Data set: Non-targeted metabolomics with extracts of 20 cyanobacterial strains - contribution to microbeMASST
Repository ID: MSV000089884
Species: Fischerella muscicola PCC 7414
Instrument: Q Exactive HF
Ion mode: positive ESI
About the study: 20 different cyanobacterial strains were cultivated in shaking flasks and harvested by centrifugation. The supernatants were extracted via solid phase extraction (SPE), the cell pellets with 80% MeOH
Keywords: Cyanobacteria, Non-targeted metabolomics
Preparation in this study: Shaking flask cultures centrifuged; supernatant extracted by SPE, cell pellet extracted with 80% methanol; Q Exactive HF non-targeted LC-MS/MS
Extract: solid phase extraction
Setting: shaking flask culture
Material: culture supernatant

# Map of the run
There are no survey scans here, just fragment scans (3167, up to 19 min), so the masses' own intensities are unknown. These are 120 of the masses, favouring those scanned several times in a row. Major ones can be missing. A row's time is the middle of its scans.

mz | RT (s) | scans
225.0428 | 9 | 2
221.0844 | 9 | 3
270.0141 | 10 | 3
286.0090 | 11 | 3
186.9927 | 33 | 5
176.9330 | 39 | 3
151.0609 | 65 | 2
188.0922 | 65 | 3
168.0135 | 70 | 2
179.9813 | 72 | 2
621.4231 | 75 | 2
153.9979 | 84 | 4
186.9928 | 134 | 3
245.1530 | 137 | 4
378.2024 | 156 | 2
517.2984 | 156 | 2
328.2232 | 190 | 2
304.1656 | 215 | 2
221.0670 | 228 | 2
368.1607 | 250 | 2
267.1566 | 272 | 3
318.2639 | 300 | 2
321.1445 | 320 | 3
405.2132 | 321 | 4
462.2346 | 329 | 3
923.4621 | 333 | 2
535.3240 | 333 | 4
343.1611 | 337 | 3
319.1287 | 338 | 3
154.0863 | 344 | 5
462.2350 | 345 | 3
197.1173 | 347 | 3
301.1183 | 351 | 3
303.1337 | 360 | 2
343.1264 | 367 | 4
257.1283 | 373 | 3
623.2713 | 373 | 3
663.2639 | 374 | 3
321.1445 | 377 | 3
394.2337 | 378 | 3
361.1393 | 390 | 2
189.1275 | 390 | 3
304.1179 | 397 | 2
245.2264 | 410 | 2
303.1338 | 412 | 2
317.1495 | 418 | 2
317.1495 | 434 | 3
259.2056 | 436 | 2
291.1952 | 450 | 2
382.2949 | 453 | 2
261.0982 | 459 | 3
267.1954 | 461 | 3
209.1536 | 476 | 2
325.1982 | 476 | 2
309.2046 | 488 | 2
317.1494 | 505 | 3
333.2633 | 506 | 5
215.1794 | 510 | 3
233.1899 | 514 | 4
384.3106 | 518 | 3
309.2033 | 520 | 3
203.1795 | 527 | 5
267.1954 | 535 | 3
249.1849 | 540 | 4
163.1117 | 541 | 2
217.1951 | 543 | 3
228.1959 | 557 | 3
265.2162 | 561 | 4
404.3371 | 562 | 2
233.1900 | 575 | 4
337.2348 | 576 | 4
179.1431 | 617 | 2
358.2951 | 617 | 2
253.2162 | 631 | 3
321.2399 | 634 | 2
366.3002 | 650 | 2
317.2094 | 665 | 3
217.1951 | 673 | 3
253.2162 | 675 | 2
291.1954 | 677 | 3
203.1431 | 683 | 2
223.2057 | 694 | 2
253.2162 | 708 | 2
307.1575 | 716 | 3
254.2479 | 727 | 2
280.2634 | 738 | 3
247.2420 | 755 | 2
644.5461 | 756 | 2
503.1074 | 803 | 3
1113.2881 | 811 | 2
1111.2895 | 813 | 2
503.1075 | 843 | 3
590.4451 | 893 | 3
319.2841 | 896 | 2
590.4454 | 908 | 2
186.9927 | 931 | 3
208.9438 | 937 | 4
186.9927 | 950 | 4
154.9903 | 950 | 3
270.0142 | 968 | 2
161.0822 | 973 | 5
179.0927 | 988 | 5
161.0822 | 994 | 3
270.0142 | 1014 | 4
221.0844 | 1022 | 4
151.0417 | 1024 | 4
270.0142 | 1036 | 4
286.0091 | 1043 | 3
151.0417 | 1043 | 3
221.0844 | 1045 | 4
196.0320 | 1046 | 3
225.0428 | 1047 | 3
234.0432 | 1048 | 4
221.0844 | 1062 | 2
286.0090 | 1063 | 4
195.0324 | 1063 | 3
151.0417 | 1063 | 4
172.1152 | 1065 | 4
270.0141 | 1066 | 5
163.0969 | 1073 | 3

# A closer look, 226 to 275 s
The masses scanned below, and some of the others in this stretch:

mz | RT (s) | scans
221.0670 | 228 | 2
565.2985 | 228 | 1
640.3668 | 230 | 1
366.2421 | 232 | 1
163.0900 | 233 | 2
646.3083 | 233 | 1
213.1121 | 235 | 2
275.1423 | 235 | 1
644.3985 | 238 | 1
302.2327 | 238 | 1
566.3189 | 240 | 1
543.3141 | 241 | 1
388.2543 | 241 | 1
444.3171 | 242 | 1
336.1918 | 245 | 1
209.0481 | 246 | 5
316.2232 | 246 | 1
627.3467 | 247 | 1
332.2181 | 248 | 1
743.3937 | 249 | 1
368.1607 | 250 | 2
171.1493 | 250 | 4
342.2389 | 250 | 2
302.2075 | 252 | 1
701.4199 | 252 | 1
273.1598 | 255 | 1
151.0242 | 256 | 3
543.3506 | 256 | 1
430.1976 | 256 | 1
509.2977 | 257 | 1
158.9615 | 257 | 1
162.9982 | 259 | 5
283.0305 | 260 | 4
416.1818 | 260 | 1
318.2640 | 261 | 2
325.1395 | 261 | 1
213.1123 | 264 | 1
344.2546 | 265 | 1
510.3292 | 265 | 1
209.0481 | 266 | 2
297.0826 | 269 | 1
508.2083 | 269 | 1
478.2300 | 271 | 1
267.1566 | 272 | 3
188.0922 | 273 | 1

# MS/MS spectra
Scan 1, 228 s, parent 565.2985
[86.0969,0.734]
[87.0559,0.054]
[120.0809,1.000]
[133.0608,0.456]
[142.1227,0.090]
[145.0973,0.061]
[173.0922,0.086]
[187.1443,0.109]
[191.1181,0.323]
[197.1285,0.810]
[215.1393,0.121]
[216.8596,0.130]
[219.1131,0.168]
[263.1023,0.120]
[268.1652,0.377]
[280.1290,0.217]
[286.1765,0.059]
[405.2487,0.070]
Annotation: Likely formula C26H40N6O8 ([M+H]+, ion C26H41N6O8+). Estimated probability 0.85.
Peak assignments: m/z 405.2487 C20H37O8+; m/z 286.1765 C13H24N3O4+; m/z 280.1290 C13H18N3O4+; m/z 268.1652 C11H20N6O2+•; m/z 263.1023 C11H13N5O3+•; m/z 219.1131 C12H15N2O2+; m/z 215.1393 C10H19N2O3+; m/z 197.1285 C10H17N2O2+; m/z 191.1181 C11H15N2O+; m/z 187.1443 C9H19N2O2+; m/z 173.0922 C7H13N2O3+; m/z 145.0973 C6H13N2O2+; m/z 142.1227 C8H16NO+; m/z 133.0608 C4H9N2O3+; m/z 120.0809 C8H10N+; m/z 87.0559 C3H7N2O+; m/z 86.0969 C5H12N+
Possible structures for C26H40N6O8 [M+H]+ (probability): CC(C)CC(N)C(=O)NC(C(=O)NC(C)C(=O)NC(Cc1ccccc1)C(=O)NC(CC(N)=O)C(=O)O)C(C)O (in silico), p=0.17; something else, p=0.83

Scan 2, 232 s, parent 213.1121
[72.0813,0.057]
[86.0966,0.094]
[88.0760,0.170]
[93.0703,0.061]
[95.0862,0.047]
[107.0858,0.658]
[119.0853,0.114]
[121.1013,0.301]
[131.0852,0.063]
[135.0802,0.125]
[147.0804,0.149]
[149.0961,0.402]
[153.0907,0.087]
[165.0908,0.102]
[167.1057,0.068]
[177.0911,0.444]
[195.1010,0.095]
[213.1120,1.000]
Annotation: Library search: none. No formula scored well. Precursor loses H2O to 195.1010, 2 H2O to 177.0911, C2H4O2 to 153.0907, CH2O2 + H2O to 149.0961. Low-mass fragments fit 149.0961 C10H13O+, 147.0804 C10H11O+, 121.1013 C9H13+, 107.0858 C8H11+, 95.0862 C7H11+, 93.0703 C7H9+, 88.0760 C4H10NO+, 72.0813 C4H10N+.

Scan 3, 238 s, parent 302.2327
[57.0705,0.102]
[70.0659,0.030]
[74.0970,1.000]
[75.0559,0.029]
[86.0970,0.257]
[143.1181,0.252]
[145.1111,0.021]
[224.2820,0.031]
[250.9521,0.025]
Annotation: Tentative composition C16H32NO4+. Estimated probability 0.73. Likely class: Carboxylic acids and derivatives.
Peak assignments: m/z 86.0970 C5H12N+; m/z 74.0970 C4H12N+; m/z 57.0705 C4H9+

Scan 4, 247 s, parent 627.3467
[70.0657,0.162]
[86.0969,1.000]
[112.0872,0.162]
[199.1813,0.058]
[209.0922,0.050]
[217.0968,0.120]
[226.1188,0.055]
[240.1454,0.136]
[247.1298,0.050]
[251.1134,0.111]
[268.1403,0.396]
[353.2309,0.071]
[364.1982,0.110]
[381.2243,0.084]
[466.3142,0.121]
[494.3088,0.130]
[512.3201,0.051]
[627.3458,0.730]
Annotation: Tentative composition C27H47N8O9+. Estimated probability 0.54.
Peak assignments: m/z 627.3458 C27H47N8O9+ precursor; m/z 512.3201 C23H42N7O6+; m/z 381.2243 C16H33N2O8+; m/z 353.2309 C16H29N6O3+; m/z 251.1134 C10H19O7+; m/z 247.1298 C10H19N2O5+; m/z 226.1188 C10H16N3O3+; m/z 217.0968 C12H13N2O2+; m/z 209.0922 C10H13N2O3+; m/z 199.1813 C11H23N2O+; m/z 112.0872 C5H10N3+; m/z 86.0969 C5H12N+; m/z 70.0657 C4H8N+

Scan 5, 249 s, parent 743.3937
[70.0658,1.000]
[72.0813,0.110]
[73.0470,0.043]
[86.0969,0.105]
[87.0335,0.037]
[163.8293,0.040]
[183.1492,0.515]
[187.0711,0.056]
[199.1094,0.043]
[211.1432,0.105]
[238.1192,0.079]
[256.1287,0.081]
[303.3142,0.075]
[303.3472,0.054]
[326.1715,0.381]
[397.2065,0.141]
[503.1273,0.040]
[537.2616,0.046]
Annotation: Tentative composition C32H55N8O12+. This spectrum alone may not be enough to confirm it. Estimated probability 0.64.
Peak assignments: m/z 326.1715 C15H24N3O5+; m/z 238.1192 C11H16N3O3+; m/z 211.1432 C9H17N5O+•; m/z 187.0711 C7H11N2O4+; m/z 183.1492 C10H19N2O+; m/z 86.0969 C5H12N+; m/z 72.0813 C4H10N+; m/z 70.0658 C4H8N+

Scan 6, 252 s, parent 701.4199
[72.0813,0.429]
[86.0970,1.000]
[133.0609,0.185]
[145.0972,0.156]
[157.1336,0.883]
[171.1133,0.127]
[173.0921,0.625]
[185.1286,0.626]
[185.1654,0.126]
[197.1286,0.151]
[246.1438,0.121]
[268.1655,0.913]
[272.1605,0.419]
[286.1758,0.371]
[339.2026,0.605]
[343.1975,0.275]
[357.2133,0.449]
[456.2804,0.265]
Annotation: Tentative composition C31H57N8O10+. Estimated probability 0.56.
Peak assignments: m/z 286.1758 C11H22N6O3+•; m/z 272.1605 C12H22N3O4+; m/z 268.1655 C13H22N3O3+; m/z 197.1286 C10H17N2O2+; m/z 185.1654 C10H21N2O+; m/z 185.1286 C9H17N2O2+; m/z 173.0921 C7H13N2O3+; m/z 171.1133 C8H15N2O2+; m/z 157.1336 C8H17N2O+; m/z 145.0972 C6H13N2O2+; m/z 133.0609 C4H9N2O3+; m/z 86.0970 C5H12N+; m/z 72.0813 C4H10N+
Possible structures for C31H56N8O10 [M+H]+ (probability): CCC(C)C(NC(=O)CN)C(=O)NC(C(=O)NC(C)C(=O)NC(CC(C)C)C(=O)NC(C(=O)NC(CC(N)=O)C(=O)O)C(C)CC)C(C)O, p=0.37; something else, p=0.63

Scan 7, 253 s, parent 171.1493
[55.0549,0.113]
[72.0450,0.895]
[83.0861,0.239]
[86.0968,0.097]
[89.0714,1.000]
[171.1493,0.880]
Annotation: Likely formula C9H18N2O ([M+H]+, ion C9H19N2O+). Estimated probability 0.90.
Peak assignments: m/z 171.1493 C9H19N2O+ precursor; m/z 89.0714 C3H9N2O+; m/z 86.0968 C5H12N+; m/z 83.0861 C6H11+; m/z 72.0450 C3H6NO+; m/z 55.0549 C4H7+
Possible structures for C9H18N2O [M+H]+ (probability): 3-Cyclohexyl-1,1-dimethylurea, CN(C)C(=O)NC1CCCCC1, p=0.28; something else, p=0.72

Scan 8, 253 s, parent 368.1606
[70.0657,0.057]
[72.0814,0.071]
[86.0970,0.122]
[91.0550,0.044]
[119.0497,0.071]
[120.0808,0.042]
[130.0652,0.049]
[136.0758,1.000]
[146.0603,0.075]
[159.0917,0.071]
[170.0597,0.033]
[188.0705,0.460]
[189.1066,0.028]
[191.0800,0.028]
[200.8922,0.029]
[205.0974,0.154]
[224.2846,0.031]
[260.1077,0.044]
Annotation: Likely YW dipeptide, NC(Cc1ccc(O)cc1)C(=O)NC(Cc1c[nH]c2ccccc12)C(=O)O or a close isomer (C20H21N3O4, [M+H]+). Estimated probability 0.74.
Peak assignments: m/z 260.1077 C18H14NO+; m/z 205.0974 C11H13N2O2+; m/z 188.0705 C11H10NO2+; m/z 159.0917 C10H11N2+; m/z 146.0603 C9H8NO+; m/z 136.0758 C8H10NO+; m/z 130.0652 C9H8N+; m/z 120.0808 C8H10N+; m/z 119.0497 C8H7O+; m/z 91.0550 C7H7+; m/z 86.0970 C5H12N+; m/z 72.0814 C4H10N+; m/z 70.0657 C4H8N+

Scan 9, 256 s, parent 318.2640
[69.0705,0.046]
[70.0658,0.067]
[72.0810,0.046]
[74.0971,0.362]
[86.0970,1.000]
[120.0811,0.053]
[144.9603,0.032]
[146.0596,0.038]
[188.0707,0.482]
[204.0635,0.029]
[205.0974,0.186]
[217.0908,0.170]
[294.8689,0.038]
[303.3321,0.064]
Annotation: Tentative composition C17H36NO4+. Estimated probability 0.62.
Peak assignments: m/z 120.0811 C8H10N+; m/z 86.0970 C5H12N+; m/z 74.0971 C4H12N+; m/z 72.0810 C4H10N+; m/z 70.0658 C4H8N+; m/z 69.0705 C5H9+

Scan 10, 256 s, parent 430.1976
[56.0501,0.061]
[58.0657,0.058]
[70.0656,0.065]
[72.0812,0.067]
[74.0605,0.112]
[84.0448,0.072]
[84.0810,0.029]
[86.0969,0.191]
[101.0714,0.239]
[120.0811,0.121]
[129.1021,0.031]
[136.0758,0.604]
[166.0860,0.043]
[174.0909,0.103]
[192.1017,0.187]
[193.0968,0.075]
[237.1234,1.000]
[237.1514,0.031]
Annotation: Likely Thr-Tyr-Phe, CC(O)C(N)C(=O)NC(Cc1ccc(O)cc1)C(=O)NC(Cc1ccccc1)C(=O)O or a close isomer (C22H27N3O6, [M+H]+). Estimated probability 0.73.
Peak assignments: m/z 237.1234 C12H17N2O3+; m/z 193.0968 C10H13N2O2+; m/z 192.1017 C11H14NO2+; m/z 174.0909 C11H12NO+; m/z 166.0860 C9H12NO2+; m/z 136.0758 C8H10NO+; m/z 120.0811 C8H10N+; m/z 101.0714 C4H9N2O+; m/z 86.0969 C5H12N+; m/z 84.0448 C4H6NO+; m/z 74.0605 C3H8NO+; m/z 72.0812 C4H10N+; m/z 70.0656 C4H8N+; m/z 58.0657 C3H8N+; m/z 56.0501 C3H6N+

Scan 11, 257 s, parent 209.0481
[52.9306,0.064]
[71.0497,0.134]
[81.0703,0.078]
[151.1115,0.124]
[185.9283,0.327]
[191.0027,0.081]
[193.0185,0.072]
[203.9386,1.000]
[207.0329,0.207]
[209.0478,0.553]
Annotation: Reads as inorganic or metal-containing ion. Estimated probability 0.80.

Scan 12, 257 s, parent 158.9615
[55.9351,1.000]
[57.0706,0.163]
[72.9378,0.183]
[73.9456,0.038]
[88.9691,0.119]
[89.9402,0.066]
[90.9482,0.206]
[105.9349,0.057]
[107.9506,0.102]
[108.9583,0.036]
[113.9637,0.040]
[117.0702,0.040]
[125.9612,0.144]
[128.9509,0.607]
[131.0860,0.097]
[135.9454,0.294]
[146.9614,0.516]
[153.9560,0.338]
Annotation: Reads as salt cluster ion. Estimated probability 0.80.

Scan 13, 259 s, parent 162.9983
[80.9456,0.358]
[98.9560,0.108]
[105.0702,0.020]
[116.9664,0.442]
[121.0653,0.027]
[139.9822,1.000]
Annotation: Reads as inorganic or metal-containing ion. Estimated probability 0.80.

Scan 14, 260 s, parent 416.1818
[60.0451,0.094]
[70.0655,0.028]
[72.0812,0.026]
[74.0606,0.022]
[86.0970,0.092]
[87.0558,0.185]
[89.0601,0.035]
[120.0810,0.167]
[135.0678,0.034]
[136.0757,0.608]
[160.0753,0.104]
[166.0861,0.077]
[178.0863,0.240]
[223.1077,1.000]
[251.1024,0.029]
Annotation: Likely Ser-Tyr-Phe, NC(CO)C(=O)NC(Cc1ccc(O)cc1)C(=O)NC(Cc1ccccc1)C(=O)O or a close isomer (C21H25N3O6, [M+H]+). Estimated probability 0.72.
Peak assignments: m/z 223.1077 C11H15N2O3+; m/z 178.0863 C10H12NO2+; m/z 166.0861 C9H12NO2+; m/z 160.0753 C10H10NO+; m/z 136.0757 C8H10NO+; m/z 120.0810 C8H10N+; m/z 87.0558 C3H7N2O+; m/z 86.0970 C5H12N+; m/z 60.0451 C2H6NO+

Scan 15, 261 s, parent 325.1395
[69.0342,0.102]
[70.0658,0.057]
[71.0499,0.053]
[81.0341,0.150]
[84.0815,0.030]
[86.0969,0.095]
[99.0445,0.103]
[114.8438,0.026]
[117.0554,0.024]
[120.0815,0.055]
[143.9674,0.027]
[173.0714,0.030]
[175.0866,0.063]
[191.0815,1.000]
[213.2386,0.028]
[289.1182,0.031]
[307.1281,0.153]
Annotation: [M+H]+ of C15H20N2O6, probably Quinoxalinedione + 2Methyl +, Cc1cc2[nH]c(=O)c(=O)n(CC(O)C(O)C(O)CO)c2cc1C. Estimated probability 0.71. Likely class: Diazanaphthalenes.
Peak assignments: m/z 191.0815 C10H11N2O2+; m/z 175.0866 C10H11N2O+; m/z 120.0815 C8H10N+; m/z 99.0445 C5H7O2+; m/z 86.0969 C5H12N+; m/z 81.0341 C5H5O+; m/z 71.0499 C4H7O+; m/z 70.0658 C4H8N+; m/z 69.0342 C4H5O+
Possible structures for C15H20N2O6 [M+H]+ (probability): Quinoxalinedione + 2Methyl +, Cc1cc2[nH]c(=O)c(=O)n(CC(O)C(O)C(O)CO)c2cc1C, p=0.71; something else, p=0.29

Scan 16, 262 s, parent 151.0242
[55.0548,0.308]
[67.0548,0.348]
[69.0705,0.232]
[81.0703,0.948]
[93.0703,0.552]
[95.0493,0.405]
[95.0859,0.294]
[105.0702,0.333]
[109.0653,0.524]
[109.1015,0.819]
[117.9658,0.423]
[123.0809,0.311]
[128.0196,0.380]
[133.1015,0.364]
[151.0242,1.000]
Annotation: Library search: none. No formula scored well.

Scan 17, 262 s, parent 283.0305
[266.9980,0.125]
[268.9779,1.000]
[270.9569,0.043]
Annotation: Reads as inorganic or metal-containing ion. Estimated probability 0.80.

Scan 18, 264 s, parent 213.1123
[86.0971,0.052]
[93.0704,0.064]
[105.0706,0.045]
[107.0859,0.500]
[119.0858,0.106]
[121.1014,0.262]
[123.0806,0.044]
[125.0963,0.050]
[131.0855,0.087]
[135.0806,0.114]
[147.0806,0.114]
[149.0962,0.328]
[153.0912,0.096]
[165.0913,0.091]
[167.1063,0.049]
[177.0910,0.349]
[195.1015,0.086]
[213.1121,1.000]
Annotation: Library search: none. No formula scored well. Precursor loses H2O to 195.1015, 2 H2O to 177.0910, C2H4O2 to 153.0912, CH2O2 + H2O to 149.0962. Low-mass fragments fit 149.0962 C10H13O+, 147.0806 C10H11O+, 135.0806 C9H11O+, 125.0963 C8H13O+, 123.0806 C8H11O+, 121.1014 C9H13+, 119.0858 C9H11+, 107.0859 C8H11+, 105.0706 C8H9+, 93.0704 C7H9+.

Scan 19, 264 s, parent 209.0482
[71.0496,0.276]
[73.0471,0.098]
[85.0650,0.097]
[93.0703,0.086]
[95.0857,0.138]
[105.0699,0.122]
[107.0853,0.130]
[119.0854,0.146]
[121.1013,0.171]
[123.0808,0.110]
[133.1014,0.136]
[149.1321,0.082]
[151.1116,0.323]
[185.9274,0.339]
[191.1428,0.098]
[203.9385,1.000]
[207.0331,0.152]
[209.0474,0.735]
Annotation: Reads as inorganic or metal-containing ion. A better scan would help confirm this. Estimated probability 0.78.

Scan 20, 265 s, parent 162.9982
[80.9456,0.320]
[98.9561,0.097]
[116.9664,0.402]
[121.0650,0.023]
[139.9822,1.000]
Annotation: Reads as inorganic or metal-containing ion. Estimated probability 0.80.

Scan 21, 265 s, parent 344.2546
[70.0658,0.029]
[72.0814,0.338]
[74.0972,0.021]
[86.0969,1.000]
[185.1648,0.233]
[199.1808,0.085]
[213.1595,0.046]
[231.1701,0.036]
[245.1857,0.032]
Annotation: Tentatively Val-Leu-Ile, CCC(C)C(NC(=O)C(CC(C)C)NC(=O)C(N)C(C)C)C(=O)O or a related isomer (C17H33N3O4, [M+H]+). Estimated probability 0.51. Likely class: Polypeptides.
Peak assignments: m/z 213.1595 C11H21N2O2+; m/z 199.1808 C11H23N2O+; m/z 185.1648 C10H21N2O+; m/z 86.0969 C5H12N+; m/z 72.0814 C4H10N+

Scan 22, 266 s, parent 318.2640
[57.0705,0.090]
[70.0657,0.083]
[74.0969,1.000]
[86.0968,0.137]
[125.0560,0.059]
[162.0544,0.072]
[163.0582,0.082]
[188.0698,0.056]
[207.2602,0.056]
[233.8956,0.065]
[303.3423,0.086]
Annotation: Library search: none. Formula candidates: C17H36NO4+, score 0.74. Under C17H36NO4+: assigned product ions: 86.0968 C5H12N+, 74.0969 C4H12N+, 70.0657 C4H8N+, 57.0705 C4H9+.

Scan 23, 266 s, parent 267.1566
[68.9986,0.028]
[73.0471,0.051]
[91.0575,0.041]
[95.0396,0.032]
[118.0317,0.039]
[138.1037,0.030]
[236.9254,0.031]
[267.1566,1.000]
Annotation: The ion is C13H24NaO4+. A better scan would help confirm this.

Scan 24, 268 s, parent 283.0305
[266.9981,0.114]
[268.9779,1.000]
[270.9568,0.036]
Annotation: Reads as inorganic or metal-containing ion. Estimated probability 0.80.

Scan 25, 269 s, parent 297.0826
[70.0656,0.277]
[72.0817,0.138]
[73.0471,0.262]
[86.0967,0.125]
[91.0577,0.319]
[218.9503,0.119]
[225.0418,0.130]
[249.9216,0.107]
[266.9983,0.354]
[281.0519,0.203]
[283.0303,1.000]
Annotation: Probably not a sample metabolite as such: iron adduct ion, FeC10H25O4S+. Estimated probability 0.68.

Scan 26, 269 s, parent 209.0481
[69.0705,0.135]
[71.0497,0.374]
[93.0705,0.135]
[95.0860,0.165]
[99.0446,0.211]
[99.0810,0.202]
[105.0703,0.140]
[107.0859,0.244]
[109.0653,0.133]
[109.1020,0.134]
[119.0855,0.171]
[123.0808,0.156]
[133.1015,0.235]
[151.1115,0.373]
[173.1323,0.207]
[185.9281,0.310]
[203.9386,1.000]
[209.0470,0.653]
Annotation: Reads as inorganic or metal-containing ion. A better scan would help confirm this. Estimated probability 0.78.

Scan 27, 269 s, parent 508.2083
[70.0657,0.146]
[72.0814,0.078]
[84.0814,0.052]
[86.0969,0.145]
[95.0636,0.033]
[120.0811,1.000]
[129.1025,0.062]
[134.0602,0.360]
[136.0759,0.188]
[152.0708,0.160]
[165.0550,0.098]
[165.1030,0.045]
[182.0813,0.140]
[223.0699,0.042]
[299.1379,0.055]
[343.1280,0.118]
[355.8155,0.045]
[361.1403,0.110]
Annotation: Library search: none. Formula candidates: C27H30N3O7+, score 0.16. Low-mass fragments fit 152.0708 C8H10NO2+, 136.0759 C8H10NO+, 129.1025 C6H13N2O+, 120.0811 C8H10N+, 86.0969 C5H12N+, 84.0814 C5H10N+, 72.0814 C4H10N+, 70.0657 C4H8N+.

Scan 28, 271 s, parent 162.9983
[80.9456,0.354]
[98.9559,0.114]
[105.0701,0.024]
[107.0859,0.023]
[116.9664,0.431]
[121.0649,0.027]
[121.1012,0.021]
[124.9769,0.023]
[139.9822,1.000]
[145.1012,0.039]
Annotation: Reads as inorganic or metal-containing ion. Estimated probability 0.80.

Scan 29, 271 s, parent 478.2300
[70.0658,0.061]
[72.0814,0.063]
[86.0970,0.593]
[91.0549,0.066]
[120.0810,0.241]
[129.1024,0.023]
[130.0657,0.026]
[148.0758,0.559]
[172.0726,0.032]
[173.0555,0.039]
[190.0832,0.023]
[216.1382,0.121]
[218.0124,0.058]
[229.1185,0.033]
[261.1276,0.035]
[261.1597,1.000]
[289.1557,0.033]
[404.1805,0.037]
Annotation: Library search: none. No formula scored well. Low-mass fragments fit 148.0758 C9H10NO+, 120.0810 C8H10N+, 91.0549 C7H7+, 86.0970 C5H12N+, 72.0814 C4H10N+, 70.0658 C4H8N+.

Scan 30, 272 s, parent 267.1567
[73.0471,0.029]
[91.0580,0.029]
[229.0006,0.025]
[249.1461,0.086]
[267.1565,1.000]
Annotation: Tentatively Brassylic acid, O=C(O)CCCCCCCCCCCC(=O)O or a related isomer (C13H24O4, [M+Na]+). Estimated probability 0.52.
Peak assignments: m/z 267.1565 C13H24NaO4+ precursor; m/z 249.1461 C13H22NaO3+

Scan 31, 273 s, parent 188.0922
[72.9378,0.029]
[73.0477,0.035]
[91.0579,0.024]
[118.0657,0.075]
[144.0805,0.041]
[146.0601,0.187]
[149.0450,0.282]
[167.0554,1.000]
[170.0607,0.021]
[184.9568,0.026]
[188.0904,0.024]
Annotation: Reads as siloxane background ion. Estimated probability 0.95.

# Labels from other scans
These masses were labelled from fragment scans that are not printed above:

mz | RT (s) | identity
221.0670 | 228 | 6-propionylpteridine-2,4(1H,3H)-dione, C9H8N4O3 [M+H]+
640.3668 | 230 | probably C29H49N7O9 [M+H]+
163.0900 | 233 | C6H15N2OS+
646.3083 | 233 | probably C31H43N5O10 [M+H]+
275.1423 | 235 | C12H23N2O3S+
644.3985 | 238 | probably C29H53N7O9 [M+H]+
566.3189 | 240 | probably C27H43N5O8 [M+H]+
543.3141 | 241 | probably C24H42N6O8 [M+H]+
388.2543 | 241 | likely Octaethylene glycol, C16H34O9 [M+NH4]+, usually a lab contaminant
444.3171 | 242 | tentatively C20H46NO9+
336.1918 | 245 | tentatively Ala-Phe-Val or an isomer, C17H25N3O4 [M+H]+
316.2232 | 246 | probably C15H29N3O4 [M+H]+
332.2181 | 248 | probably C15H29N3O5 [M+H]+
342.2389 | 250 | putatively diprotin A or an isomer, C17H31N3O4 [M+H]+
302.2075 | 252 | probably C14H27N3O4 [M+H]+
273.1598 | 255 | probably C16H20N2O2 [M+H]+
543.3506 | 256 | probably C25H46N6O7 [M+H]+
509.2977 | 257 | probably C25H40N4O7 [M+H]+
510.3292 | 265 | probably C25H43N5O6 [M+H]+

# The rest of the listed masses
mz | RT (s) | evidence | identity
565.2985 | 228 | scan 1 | probably C26H40N6O8 [M+H]+
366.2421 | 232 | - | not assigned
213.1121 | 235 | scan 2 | not assigned
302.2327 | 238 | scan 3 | tentatively C16H32NO4+
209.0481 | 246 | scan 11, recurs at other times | probably an inorganic or metal-containing ion (perhaps background, or a peak's tail)
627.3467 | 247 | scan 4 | tentatively C27H47N8O9+
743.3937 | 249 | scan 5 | tentatively C32H55N8O12+
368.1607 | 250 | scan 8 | likely YW dipeptide or an isomer, C20H21N3O4 [M+H]+
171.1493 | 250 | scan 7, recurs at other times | probably C9H18N2O [M+H]+ (perhaps background, or a peak's tail)
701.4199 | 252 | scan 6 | tentatively C31H57N8O10+
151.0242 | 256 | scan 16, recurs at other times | not assigned (perhaps background, or a peak's tail)
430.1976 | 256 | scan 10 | likely Thr-Tyr-Phe or an isomer, C22H27N3O6 [M+H]+
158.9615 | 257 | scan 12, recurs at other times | probably a salt cluster ion (perhaps background, or a peak's tail)
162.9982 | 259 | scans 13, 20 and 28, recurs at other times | probably an inorganic or metal-containing ion (perhaps background, or a peak's tail)
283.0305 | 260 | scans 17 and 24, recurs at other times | probably an inorganic or metal-containing ion (perhaps background, or a peak's tail)
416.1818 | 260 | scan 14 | likely Ser-Tyr-Phe or an isomer, C21H25N3O6 [M+H]+
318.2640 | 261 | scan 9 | tentatively C17H36NO4+
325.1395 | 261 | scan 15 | likely Quinoxalinedione + 2Methyl +, C15H20N2O6 [M+H]+
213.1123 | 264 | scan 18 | not assigned
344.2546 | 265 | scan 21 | tentatively Val-Leu-Ile or an isomer, C17H33N3O4 [M+H]+
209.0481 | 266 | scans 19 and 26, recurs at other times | probably an inorganic or metal-containing ion (perhaps background, or a peak's tail)
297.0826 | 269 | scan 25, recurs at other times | probably an iron adduct ion (perhaps background, or a peak's tail)
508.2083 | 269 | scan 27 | not assigned
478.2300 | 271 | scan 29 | not assigned
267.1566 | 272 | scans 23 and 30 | tentatively Brassylic acid or an isomer, C13H24O4 [M+Na]+, usually a lab contaminant
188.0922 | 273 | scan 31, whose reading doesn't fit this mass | not assigned